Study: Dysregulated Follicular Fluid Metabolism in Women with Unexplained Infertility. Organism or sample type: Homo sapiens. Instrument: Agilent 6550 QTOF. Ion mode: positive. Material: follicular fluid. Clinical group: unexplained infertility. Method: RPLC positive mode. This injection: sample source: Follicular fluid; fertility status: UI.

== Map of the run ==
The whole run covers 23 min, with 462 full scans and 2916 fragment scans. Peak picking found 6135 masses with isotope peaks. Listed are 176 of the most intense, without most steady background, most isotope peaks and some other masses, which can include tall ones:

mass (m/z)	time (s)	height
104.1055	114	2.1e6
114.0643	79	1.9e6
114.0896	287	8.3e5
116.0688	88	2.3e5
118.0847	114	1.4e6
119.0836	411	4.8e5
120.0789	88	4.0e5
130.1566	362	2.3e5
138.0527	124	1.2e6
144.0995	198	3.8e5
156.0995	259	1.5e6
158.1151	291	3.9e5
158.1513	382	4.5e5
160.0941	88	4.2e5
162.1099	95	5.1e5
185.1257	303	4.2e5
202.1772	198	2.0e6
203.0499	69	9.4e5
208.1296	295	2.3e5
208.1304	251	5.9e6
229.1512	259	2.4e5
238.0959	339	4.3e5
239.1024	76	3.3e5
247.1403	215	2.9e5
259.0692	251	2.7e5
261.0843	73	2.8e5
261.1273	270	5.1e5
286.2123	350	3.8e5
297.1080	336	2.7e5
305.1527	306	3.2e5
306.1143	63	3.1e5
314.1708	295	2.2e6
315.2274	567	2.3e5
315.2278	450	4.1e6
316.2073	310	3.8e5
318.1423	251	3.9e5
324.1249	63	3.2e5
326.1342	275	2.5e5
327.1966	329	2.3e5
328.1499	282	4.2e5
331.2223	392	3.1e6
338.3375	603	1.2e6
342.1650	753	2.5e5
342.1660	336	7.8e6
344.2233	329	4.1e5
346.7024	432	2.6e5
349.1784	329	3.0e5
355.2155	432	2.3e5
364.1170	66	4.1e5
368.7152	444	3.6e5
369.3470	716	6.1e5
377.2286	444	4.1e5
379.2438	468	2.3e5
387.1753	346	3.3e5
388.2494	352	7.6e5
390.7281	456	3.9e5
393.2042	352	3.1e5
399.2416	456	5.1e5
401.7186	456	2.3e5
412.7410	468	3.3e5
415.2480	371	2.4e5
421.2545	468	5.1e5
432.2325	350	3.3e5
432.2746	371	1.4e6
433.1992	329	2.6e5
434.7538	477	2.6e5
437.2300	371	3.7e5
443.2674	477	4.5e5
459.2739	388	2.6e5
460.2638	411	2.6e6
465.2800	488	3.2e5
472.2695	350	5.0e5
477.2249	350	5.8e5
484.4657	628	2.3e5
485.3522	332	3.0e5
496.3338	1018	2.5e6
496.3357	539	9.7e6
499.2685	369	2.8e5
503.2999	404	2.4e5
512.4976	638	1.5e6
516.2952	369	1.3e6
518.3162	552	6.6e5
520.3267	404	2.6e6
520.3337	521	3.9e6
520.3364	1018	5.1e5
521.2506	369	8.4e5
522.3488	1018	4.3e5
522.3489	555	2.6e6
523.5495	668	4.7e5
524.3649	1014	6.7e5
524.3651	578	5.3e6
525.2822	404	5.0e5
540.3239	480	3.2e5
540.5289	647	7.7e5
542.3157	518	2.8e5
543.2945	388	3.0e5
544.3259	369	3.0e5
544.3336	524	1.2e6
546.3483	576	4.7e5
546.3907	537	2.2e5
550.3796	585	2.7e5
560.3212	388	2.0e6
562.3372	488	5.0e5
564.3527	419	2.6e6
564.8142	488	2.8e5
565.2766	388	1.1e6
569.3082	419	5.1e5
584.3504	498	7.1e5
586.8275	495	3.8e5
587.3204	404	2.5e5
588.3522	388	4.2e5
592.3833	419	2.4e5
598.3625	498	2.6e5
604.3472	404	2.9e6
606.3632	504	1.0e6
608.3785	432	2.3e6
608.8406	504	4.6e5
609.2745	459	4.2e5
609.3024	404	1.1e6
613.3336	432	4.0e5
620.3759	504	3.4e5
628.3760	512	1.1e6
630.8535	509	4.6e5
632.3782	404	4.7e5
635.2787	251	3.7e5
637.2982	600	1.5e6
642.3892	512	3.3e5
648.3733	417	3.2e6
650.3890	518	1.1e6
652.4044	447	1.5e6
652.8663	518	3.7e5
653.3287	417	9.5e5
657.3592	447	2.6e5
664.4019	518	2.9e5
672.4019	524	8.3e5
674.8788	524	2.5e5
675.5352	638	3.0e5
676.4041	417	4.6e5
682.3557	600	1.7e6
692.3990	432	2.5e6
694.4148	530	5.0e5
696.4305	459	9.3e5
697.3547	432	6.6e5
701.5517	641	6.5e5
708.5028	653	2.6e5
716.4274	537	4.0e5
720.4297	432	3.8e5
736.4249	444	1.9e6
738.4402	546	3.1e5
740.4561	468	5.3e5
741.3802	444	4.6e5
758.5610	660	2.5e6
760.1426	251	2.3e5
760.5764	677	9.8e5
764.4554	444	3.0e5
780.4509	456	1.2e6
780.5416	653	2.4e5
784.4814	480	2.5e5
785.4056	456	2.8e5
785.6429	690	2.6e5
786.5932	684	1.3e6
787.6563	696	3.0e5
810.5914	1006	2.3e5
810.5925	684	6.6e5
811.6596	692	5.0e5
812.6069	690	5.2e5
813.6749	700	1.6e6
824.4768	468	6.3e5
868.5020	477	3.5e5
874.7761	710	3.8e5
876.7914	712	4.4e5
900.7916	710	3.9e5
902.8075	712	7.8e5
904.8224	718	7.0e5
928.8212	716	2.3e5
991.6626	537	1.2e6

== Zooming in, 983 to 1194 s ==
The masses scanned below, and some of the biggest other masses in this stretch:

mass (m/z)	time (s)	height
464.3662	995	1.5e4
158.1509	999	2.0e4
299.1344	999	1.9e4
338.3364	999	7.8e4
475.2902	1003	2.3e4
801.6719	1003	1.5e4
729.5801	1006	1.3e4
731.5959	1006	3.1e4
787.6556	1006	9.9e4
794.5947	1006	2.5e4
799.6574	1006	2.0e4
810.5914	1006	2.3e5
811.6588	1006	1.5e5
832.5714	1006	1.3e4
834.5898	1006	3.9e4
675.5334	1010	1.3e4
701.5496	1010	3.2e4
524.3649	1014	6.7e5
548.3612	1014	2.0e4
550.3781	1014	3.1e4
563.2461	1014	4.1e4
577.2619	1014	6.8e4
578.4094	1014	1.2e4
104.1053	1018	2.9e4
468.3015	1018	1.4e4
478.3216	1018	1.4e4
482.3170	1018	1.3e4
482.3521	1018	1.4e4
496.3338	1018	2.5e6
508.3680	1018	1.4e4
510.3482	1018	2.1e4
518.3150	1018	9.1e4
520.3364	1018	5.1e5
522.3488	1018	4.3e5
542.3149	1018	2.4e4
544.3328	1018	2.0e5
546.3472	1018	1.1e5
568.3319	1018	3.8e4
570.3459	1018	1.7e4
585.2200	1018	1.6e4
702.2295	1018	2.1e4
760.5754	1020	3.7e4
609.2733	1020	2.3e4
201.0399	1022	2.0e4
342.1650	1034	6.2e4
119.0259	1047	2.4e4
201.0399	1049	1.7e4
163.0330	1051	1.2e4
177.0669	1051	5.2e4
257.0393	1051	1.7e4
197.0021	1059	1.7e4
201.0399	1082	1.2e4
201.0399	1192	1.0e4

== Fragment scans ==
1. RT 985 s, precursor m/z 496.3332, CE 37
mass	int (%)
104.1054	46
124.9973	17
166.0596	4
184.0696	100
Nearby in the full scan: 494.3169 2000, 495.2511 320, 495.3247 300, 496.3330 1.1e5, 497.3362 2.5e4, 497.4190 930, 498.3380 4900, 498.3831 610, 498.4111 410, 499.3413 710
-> The ion is C24H51NO7P+. This scan alone may not settle the call.

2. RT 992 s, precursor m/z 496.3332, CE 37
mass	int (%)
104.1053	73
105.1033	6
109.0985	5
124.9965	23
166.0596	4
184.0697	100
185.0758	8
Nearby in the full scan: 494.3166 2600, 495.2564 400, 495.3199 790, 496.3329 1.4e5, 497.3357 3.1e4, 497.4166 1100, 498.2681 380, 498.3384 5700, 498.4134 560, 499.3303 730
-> The ion is C24H51NO7P+. This scan alone may not settle the call.

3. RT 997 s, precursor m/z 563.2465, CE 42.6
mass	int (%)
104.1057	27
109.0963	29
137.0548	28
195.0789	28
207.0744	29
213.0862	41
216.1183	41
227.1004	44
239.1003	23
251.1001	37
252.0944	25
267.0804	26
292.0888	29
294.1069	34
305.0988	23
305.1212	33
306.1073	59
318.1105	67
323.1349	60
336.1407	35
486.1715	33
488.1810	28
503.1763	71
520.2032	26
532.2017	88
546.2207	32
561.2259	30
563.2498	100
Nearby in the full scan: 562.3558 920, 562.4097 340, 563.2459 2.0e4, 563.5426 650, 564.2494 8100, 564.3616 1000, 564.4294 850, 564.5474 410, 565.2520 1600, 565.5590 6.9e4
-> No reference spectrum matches. No confident formula. Neutral losses: NH3 to 546.2207, CH5N to 532.2017. Small ions: 104.1057 C5H14NO+. Commonly read as 104.1057 (choline), though other structures fit.

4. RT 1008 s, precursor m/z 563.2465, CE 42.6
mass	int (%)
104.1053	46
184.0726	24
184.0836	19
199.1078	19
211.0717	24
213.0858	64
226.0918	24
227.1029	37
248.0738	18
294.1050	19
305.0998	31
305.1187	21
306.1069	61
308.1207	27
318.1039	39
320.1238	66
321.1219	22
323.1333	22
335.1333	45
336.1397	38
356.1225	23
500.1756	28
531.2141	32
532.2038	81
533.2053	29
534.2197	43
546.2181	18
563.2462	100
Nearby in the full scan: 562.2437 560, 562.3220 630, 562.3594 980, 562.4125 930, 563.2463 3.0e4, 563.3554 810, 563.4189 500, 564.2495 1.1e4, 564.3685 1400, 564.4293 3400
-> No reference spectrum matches. Tentative formulas, best first: C30H35N4O7+, score 0.15. Neutral losses: NH3 to 546.2181, CH5N to 532.2038. Small ions: 104.1053 C5H14NO+. Commonly read as 104.1053 (choline), though other structures fit.

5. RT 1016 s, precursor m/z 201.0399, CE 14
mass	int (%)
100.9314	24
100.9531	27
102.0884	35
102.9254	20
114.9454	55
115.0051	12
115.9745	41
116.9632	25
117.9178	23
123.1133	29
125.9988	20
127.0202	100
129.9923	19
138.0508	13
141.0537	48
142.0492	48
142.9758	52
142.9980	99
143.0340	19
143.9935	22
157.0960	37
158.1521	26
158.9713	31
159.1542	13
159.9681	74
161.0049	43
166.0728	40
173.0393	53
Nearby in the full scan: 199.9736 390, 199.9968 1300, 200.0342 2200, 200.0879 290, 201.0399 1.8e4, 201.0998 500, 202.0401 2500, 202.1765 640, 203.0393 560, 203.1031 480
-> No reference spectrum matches. No confident formula. Small ions: 141.0537 C7H9O3+.

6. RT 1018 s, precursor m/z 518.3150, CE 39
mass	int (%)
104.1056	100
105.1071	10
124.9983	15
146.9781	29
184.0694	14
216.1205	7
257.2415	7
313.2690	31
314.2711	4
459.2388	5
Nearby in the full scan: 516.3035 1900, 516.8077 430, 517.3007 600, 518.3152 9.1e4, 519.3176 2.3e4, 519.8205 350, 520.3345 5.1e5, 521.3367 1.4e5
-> Likely the lipid LPC 16:0 (C24H50NO7P, [M+Na]+). This scan alone may not settle the call. Estimated probability 0.86.
Peak assignments: m/z 216.1205 C10H18NO4+; m/z 104.1056 C5H14NO+

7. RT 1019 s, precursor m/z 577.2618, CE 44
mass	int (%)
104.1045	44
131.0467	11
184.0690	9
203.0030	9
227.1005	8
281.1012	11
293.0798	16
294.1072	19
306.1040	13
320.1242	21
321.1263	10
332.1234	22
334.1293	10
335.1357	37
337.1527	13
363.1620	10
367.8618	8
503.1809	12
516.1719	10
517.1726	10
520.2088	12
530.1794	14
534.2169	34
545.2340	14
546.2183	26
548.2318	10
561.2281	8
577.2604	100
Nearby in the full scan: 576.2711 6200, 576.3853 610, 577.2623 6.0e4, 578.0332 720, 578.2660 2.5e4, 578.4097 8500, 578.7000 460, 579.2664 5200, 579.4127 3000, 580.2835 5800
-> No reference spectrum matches. No confident formula. Neutral losses: CH5N to 546.2183, CH4O to 545.2340.

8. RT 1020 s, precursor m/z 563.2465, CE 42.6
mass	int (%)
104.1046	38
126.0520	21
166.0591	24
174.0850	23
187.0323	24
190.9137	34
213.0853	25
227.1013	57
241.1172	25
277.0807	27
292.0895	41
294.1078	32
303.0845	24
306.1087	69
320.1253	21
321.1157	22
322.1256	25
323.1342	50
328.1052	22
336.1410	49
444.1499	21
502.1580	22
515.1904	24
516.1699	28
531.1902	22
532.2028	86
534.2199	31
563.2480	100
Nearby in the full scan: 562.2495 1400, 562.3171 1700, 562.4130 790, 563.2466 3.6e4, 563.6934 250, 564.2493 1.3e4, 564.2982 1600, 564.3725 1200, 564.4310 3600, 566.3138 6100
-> Tentative composition C26H46KNaO7P+. This ion alone may not settle the call.

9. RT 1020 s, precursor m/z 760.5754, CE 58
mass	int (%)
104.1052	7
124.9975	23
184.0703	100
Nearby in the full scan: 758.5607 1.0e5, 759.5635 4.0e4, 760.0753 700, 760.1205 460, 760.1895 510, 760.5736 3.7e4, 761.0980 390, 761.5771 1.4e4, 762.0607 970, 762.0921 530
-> Tentative composition C42H81NO8P+. The selected precursor is its M+2 isotope peak.

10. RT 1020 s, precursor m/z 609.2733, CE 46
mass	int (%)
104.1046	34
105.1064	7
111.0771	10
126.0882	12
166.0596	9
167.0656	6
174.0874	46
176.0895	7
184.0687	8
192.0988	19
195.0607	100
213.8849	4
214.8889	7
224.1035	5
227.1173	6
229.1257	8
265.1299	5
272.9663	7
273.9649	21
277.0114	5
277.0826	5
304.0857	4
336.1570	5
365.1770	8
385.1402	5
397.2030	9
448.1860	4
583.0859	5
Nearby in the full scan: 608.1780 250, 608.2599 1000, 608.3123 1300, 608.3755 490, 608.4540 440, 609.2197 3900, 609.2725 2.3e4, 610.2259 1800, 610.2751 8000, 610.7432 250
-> Likely Reserpine, COC(=O)C1C2CC3c4[nH]c5cc(OC)ccc5c4CCN3CC2CC(OC(=O)c2cc(OC)c(OC)c(OC)c2)C1OC or a close isomer (C33H40N2O9, [M+H]+). Estimated probability 0.89.
Possible structures for C33H40N2O9 [M+H]+ (probability): Reserpine, COC(=O)C1C2CC3c4[nH]c5cc(OC)ccc5c4CCN3CC2CC(OC(=O)c2cc(OC)c(OC)c(OC)c2)C1OC 38%; Methoserpidine, COC(=O)C1C2CC3c4[nH]c5ccc(OC)cc5c4CCN3CC2CC(OC(=O)c2cc(OC)c(OC)c(OC)c2)C1OC 26%; none of these 36%
Peak assignments: m/z 448.1860 C30H26NO3+; m/z 385.1402 C25H21O4+; m/z 365.1770 C16H29O9+; m/z 336.1570 C21H22NO3+; m/z 277.0826 C18H13O3+; m/z 265.1299 C17H17N2O+; m/z 227.1173 C14H15N2O+; m/z 195.0607 C5H11N2O6+; m/z 167.0656 C4H11N2O5+

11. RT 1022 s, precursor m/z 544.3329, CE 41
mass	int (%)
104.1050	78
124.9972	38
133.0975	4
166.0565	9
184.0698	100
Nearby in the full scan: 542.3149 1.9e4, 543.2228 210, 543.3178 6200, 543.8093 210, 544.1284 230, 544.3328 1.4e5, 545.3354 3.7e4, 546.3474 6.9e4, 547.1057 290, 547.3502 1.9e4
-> The ion is C26H52NNaO7P+. This ion alone may not settle the call. Much of the strong signal is not assigned to this ion.

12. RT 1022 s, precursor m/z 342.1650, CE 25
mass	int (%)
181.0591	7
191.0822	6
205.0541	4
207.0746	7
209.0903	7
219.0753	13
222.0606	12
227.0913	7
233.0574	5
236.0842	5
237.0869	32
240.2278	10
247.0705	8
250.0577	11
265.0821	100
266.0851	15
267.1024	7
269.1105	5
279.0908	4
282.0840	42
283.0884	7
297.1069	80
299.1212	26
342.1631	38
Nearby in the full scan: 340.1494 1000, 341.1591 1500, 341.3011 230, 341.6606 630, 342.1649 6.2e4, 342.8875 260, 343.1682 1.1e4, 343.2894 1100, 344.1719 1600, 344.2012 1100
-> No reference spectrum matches. No confident formula. Neutral losses: C2H7N to 297.1069.

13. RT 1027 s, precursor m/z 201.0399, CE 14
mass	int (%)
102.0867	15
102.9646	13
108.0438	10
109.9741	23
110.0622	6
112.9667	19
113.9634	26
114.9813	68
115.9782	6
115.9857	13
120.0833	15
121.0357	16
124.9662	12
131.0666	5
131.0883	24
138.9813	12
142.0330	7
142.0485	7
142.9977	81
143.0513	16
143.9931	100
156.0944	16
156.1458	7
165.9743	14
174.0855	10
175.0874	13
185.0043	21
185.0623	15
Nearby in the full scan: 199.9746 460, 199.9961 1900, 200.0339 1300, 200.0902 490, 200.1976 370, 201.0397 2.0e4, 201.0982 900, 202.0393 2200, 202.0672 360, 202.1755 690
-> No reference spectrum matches. No confident formula. Small ions: 108.0438 C6H6NO+.

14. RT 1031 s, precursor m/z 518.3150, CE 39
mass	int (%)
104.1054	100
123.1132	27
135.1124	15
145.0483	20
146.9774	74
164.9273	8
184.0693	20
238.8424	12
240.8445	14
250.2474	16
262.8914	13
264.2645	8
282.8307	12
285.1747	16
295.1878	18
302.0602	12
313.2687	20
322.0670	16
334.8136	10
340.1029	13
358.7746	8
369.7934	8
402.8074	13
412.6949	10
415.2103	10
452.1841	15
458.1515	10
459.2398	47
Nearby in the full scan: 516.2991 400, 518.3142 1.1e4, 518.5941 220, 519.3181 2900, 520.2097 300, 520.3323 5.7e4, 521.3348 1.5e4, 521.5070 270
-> The ion is C24H50NNaO7P+. This scan alone may not settle the call.

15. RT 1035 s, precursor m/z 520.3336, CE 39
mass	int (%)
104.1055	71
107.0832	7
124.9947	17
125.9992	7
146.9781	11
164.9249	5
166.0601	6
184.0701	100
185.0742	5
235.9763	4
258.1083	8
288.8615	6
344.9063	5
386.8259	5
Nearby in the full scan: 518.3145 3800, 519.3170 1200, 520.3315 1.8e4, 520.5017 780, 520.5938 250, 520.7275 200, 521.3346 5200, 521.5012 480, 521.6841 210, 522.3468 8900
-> Tentative composition C26H51NO7P+. This ion alone may not settle the call.

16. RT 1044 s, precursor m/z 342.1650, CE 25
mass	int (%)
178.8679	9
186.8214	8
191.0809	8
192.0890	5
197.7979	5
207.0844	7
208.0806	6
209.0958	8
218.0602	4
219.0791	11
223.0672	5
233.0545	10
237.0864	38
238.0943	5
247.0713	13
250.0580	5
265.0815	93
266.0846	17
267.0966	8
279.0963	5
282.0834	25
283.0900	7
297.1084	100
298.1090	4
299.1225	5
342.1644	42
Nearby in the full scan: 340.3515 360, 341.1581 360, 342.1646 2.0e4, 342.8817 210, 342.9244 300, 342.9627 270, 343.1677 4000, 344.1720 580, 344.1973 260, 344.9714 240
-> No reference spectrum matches. Tentative formulas, best first: C13H29NO7P+, score 0.72. If right, neutral C13H28NO7P, [M+H]+. Assuming C13H29NO7P+: fragment formulas: 299.1225 C11H24O7P+, 297.1084 C11H22O7P+, 279.0963 C11H20O6P+, 267.0966 C10H20O6P+, 265.0815 C10H18O6P+, 247.0713 C10H16O5P+, 237.0864 C9H18O5P+, 191.0809 C8H16O3P+. Neutral losses: C2H7N to 297.1084.

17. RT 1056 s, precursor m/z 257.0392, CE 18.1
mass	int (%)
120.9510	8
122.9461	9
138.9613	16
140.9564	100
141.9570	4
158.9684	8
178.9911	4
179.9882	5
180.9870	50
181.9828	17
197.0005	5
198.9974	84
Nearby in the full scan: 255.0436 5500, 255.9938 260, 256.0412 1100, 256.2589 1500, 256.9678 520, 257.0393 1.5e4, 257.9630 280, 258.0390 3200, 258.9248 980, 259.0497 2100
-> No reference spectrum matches. Tentative formulas, best first: C10H13N2O2S2+, score 0.67. Assuming C10H13N2O2S2+: assigned ions: 198.9974 C7H7N2OS2+, 180.9870 C7H5N2S2+, 140.9564 C4HN2S2+.

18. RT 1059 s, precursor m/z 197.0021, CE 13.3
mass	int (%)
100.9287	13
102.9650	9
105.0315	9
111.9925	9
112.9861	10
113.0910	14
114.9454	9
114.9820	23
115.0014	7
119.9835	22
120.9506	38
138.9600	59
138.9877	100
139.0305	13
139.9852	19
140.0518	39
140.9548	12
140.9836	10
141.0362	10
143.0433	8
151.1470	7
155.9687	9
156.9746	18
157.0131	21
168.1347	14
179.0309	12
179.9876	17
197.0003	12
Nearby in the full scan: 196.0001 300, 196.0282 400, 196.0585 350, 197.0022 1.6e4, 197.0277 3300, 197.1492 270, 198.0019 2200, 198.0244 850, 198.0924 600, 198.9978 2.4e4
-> Reads as inorganic or metal-containing ion. This scan alone may not settle the call. Estimated probability 0.78.

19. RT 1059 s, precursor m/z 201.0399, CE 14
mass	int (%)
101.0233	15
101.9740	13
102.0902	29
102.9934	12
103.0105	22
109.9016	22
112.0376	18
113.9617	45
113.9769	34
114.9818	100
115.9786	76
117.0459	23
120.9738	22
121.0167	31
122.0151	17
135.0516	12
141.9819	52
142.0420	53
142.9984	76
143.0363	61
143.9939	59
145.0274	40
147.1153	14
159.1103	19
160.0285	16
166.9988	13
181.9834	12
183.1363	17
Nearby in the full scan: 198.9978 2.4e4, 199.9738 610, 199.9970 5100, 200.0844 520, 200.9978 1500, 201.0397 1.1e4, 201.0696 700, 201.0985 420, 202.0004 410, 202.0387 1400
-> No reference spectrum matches. No confident formula. Small ions: 112.0376 C5H6NO2+, 101.0233 C4H5O3+.

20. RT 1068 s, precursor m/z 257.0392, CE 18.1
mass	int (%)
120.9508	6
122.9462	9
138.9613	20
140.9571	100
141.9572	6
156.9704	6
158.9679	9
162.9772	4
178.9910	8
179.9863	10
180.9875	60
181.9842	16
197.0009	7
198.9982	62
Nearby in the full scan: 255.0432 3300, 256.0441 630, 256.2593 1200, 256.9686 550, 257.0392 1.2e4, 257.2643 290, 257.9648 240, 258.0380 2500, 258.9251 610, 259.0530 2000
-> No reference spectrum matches. Tentative formulas, best first: C10H13N2O2S2+, score 0.57; C7H14O8P+, score 0.17. If right, neutral C10H12N2O2S2, [M+H]+. Assuming C10H13N2O2S2+: fragments: 198.9982 C7H7N2OS2+, 180.9875 C7H5N2S2+, 140.9571 C4HN2S2+.

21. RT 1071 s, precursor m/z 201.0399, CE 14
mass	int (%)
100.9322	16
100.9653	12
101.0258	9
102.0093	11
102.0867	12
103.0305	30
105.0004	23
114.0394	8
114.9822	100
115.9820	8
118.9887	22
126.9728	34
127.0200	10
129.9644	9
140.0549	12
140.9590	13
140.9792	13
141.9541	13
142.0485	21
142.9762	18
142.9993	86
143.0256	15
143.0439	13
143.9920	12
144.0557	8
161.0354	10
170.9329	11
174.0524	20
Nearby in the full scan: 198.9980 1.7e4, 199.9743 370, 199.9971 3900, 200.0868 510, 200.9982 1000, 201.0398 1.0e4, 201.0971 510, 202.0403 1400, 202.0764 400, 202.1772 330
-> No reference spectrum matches. No confident formula.

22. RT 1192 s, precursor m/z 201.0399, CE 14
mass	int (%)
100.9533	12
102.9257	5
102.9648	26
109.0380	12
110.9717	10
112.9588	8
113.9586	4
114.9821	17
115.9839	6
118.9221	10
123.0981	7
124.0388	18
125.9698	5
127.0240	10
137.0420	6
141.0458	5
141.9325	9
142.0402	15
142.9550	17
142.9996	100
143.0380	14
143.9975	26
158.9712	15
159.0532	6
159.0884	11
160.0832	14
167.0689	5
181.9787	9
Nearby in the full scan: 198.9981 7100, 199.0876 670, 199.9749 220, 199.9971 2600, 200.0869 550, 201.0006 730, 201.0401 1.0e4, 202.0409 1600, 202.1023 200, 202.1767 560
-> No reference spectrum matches. No confident formula. Small ions: 124.0388 C6H6NO2+, 109.0380 C5H5N2O+.

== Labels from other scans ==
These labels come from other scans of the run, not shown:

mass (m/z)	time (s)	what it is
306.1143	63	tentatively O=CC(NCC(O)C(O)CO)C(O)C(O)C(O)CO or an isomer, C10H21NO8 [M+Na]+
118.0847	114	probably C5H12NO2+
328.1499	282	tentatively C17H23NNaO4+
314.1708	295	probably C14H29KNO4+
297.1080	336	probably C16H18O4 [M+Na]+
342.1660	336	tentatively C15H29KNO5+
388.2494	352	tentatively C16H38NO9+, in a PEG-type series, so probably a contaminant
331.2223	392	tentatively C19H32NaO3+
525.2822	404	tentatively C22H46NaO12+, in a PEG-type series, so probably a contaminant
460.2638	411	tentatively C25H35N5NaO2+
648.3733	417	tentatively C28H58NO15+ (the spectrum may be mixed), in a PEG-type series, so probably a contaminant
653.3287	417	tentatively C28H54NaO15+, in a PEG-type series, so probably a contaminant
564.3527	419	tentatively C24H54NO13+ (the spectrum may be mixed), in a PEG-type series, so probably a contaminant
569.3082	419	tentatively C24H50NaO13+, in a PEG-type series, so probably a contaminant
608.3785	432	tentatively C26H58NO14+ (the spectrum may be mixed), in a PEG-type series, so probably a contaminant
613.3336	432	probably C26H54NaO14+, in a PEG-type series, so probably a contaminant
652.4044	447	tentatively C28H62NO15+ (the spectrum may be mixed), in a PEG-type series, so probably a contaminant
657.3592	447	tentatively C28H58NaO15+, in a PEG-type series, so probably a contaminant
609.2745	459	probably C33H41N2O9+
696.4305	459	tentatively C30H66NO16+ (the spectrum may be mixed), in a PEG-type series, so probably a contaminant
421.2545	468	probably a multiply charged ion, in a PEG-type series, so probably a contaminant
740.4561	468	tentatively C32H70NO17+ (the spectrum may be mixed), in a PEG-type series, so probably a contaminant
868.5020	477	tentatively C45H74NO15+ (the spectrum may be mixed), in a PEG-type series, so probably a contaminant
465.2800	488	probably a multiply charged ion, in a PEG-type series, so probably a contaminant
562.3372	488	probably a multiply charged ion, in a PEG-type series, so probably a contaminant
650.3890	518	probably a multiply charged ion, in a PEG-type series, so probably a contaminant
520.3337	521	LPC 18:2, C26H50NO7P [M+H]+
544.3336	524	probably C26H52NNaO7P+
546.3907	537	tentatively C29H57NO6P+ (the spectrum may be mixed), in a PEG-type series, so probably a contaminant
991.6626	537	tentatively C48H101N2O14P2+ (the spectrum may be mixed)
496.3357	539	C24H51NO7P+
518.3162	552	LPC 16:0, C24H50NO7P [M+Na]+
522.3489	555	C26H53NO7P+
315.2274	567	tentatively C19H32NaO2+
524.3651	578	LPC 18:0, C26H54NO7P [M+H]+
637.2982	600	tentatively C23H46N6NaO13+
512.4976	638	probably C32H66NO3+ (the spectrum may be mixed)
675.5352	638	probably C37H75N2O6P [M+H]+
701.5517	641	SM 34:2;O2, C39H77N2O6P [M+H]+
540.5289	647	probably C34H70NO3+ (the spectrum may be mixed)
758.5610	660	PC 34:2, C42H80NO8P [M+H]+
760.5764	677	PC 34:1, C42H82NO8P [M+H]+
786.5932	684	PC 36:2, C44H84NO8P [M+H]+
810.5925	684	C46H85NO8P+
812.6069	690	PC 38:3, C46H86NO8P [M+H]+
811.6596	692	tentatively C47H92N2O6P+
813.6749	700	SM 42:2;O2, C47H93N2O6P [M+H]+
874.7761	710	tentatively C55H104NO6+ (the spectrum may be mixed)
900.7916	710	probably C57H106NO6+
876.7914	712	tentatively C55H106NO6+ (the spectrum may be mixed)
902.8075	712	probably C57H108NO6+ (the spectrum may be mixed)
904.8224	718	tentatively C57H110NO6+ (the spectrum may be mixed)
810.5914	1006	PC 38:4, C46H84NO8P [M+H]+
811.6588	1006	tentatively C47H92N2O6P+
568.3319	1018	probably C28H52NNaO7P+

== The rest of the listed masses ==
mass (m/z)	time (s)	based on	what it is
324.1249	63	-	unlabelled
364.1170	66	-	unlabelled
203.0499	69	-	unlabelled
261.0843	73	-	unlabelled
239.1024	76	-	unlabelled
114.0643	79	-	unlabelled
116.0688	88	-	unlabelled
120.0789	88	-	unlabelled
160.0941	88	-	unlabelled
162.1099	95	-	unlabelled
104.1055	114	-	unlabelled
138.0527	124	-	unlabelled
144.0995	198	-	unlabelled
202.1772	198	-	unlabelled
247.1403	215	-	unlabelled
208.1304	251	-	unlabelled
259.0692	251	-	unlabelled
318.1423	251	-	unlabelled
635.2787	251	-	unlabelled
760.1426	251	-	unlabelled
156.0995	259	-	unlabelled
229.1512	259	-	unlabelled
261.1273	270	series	likely an ethoxylated polymer, one of a series with steps of C2H4O
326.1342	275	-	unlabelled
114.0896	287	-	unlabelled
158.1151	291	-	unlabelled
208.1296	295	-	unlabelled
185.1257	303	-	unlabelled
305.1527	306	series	likely an ethoxylated polymer, one of a series with steps of C2H4O
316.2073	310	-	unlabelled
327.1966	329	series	likely an ethoxylated polymer, one of a series with steps of C2H4O
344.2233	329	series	likely an ethoxylated polymer, one of a series with steps of C2H4O
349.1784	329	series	likely an ethoxylated polymer, one of a series with steps of C2H4O
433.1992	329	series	likely an ethoxylated polymer, one of a series with steps of C2H4O
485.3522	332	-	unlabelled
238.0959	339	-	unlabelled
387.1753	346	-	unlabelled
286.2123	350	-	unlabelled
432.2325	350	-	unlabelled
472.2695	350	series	likely an ethoxylated polymer, one of a series with steps of C2H4O
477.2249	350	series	likely an ethoxylated polymer, one of a series with steps of C2H4O
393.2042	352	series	likely an ethoxylated polymer, one of a series with steps of C2H4O
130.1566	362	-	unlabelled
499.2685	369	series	likely an ethoxylated polymer, one of a series with steps of C2H4O
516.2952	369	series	likely an ethoxylated polymer, one of a series with steps of C2H4O
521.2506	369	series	likely an ethoxylated polymer, one of a series with steps of C2H4O
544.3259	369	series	likely an ethoxylated polymer, one of a series with steps of C2H4O
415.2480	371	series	likely an ethoxylated polymer, one of a series with steps of C2H4O
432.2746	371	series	likely an ethoxylated polymer, one of a series with steps of C2H4O
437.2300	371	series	likely an ethoxylated polymer, one of a series with steps of C2H4O
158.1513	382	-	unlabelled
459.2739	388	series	likely an ethoxylated polymer, one of a series with steps of C2H4O
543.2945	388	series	likely an ethoxylated polymer, one of a series with steps of C2H4O
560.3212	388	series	likely an ethoxylated polymer, one of a series with steps of C2H4O
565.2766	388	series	likely an ethoxylated polymer, one of a series with steps of C2H4O
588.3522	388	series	likely an ethoxylated polymer, one of a series with steps of C2H4O
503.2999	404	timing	probably [M+H]+ of the molecule that gives 525.2822 (tentatively C22H46O12), in a PEG-type series, so probably a contaminant
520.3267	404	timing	probably [M+NH4]+ of the molecule that gives 525.2822 (tentatively C22H46O12), in a PEG-type series, so probably a contaminant
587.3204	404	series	likely an ethoxylated polymer, one of a series with steps of C2H4O
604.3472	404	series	likely an ethoxylated polymer, one of a series with steps of C2H4O
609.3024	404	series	likely an ethoxylated polymer, one of a series with steps of C2H4O
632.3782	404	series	likely an ethoxylated polymer, one of a series with steps of C2H4O
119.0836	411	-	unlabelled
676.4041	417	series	likely an ethoxylated polymer, one of a series with steps of C2H4O
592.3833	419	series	likely an ethoxylated polymer, one of a series with steps of C2H4O
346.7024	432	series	likely an ethoxylated polymer, one of a series with steps of C2H4O
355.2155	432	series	likely an ethoxylated polymer, one of a series with steps of C2H4O
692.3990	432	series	likely an ethoxylated polymer, one of a series with steps of C2H4O
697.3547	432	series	likely an ethoxylated polymer, one of a series with steps of C2H4O
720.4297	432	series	likely an ethoxylated polymer, one of a series with steps of C2H4O
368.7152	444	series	likely an ethoxylated polymer, one of a series with steps of C2H4O
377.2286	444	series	likely an ethoxylated polymer, one of a series with steps of C2H4O
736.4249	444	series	likely an ethoxylated polymer, one of a series with steps of C2H4O
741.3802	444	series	likely an ethoxylated polymer, one of a series with steps of C2H4O
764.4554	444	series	likely an ethoxylated polymer, one of a series with steps of C2H4O
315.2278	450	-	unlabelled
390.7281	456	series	likely an ethoxylated polymer, one of a series with steps of C2H4O
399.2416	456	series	likely an ethoxylated polymer, one of a series with steps of C2H4O
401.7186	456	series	likely an ethoxylated polymer, one of a series with steps of C2H4O
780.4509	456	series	likely an ethoxylated polymer, one of a series with steps of C2H4O
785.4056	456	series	likely an ethoxylated polymer, one of a series with steps of C2H4O
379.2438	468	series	likely an ethoxylated polymer, one of a series with steps of C2H4O
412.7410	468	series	likely an ethoxylated polymer, one of a series with steps of C2H4O
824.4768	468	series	likely an ethoxylated polymer, one of a series with steps of C2H4O
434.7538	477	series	likely an ethoxylated polymer, one of a series with steps of C2H4O
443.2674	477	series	likely an ethoxylated polymer, one of a series with steps of C2H4O
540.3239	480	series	likely an ethoxylated polymer, one of a series with steps of C2H4O
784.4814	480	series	likely an ethoxylated polymer, one of a series with steps of C2H4O
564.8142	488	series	likely an ethoxylated polymer, one of a series with steps of C2H4O
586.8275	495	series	likely an ethoxylated polymer, one of a series with steps of C2H4O
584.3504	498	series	likely an ethoxylated polymer, one of a series with steps of C2H4O
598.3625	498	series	likely an ethoxylated polymer, one of a series with steps of C2H4O
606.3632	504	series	likely an ethoxylated polymer, one of a series with steps of C2H4O
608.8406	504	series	likely an ethoxylated polymer, one of a series with steps of C2H4O
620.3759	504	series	likely an ethoxylated polymer, one of a series with steps of C2H4O
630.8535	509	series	likely an ethoxylated polymer, one of a series with steps of C2H4O
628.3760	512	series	likely an ethoxylated polymer, one of a series with steps of C2H4O
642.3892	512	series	likely an ethoxylated polymer, one of a series with steps of C2H4O
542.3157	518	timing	probably [M+Na]+ of the molecule that gives 520.3337 (LPC 18:2)
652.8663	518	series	likely an ethoxylated polymer, one of a series with steps of C2H4O
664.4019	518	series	likely an ethoxylated polymer, one of a series with steps of C2H4O
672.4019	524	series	likely an ethoxylated polymer, one of a series with steps of C2H4O
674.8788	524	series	likely an ethoxylated polymer, one of a series with steps of C2H4O
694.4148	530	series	likely an ethoxylated polymer, one of a series with steps of C2H4O
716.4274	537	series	likely an ethoxylated polymer, one of a series with steps of C2H4O
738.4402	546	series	likely an ethoxylated polymer, one of a series with steps of C2H4O
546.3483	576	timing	probably [M+Na]+ of the molecule that gives 524.3651 (LPC 18:0)
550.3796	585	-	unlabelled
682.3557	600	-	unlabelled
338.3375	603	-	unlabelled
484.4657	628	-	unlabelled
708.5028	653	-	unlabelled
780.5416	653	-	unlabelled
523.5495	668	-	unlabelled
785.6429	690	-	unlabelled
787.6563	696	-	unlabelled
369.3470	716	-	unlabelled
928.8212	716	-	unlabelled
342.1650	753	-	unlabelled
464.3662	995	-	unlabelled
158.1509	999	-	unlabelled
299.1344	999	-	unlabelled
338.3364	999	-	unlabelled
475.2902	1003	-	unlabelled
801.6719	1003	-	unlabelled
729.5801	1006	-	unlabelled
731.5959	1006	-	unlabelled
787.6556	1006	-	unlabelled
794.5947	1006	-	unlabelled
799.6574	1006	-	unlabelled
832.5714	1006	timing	probably [M+Na]+ of the molecule that gives 810.5914 (PC 38:4)
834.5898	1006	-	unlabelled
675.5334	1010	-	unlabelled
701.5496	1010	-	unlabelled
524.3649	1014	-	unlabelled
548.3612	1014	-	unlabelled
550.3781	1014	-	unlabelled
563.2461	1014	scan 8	tentatively C26H46KNaO7P+
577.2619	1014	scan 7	unlabelled
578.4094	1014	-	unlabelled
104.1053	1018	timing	probably an in-source fragment of the molecule that gives 496.3338 (C24H51NO7P+)
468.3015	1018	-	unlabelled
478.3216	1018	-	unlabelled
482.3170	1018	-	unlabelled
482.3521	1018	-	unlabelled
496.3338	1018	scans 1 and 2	probably C24H51NO7P+
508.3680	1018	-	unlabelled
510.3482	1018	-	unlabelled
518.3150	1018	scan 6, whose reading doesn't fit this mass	unlabelled
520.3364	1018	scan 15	tentatively C26H51NO7P+
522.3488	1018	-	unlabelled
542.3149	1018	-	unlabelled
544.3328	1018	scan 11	probably C26H52NNaO7P+ (the spectrum may be mixed)
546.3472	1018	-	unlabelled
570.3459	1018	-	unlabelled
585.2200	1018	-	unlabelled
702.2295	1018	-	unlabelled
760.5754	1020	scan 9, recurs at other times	perhaps an isotope peak of C42H81NO8P+ (perhaps background, or a peak's tail)
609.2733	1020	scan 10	likely Reserpine or an isomer, C33H40N2O9 [M+H]+, often an added standard
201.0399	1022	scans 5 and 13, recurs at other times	unlabelled (perhaps background, or a peak's tail)
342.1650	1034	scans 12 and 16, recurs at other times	unlabelled (perhaps background, or a peak's tail)
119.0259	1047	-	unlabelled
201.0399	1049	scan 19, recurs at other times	unlabelled (perhaps background, or a peak's tail)
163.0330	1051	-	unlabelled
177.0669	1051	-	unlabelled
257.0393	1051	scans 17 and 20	unlabelled
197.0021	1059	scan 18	probably an inorganic or metal-containing ion
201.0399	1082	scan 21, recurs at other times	unlabelled (perhaps background, or a peak's tail)
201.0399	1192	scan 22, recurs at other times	unlabelled (perhaps background, or a peak's tail)

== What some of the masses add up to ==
- At 404 s, 3 masses probably come from one molecule, C22H46O12, in a PEG-type series, so probably a contaminant: 525.2822 [M+Na]+, 503.2999 [M+H]+ and 520.3267 [M+NH4]+.
- At 521 s, 2 masses probably come from one molecule, LPC 18:2 (C26H50NO7P): 520.3337 [M+H]+ and 542.3157 [M+Na]+.
- At 578 s, 2 masses probably come from one molecule, LPC 18:0 (C26H54NO7P): 524.3651 [M+H]+ and 546.3483 [M+Na]+.
- At 1006 s, 2 masses probably come from one molecule, PC 38:4 (C46H84NO8P): 810.5914 [M+H]+ and 832.5714 [M+Na]+.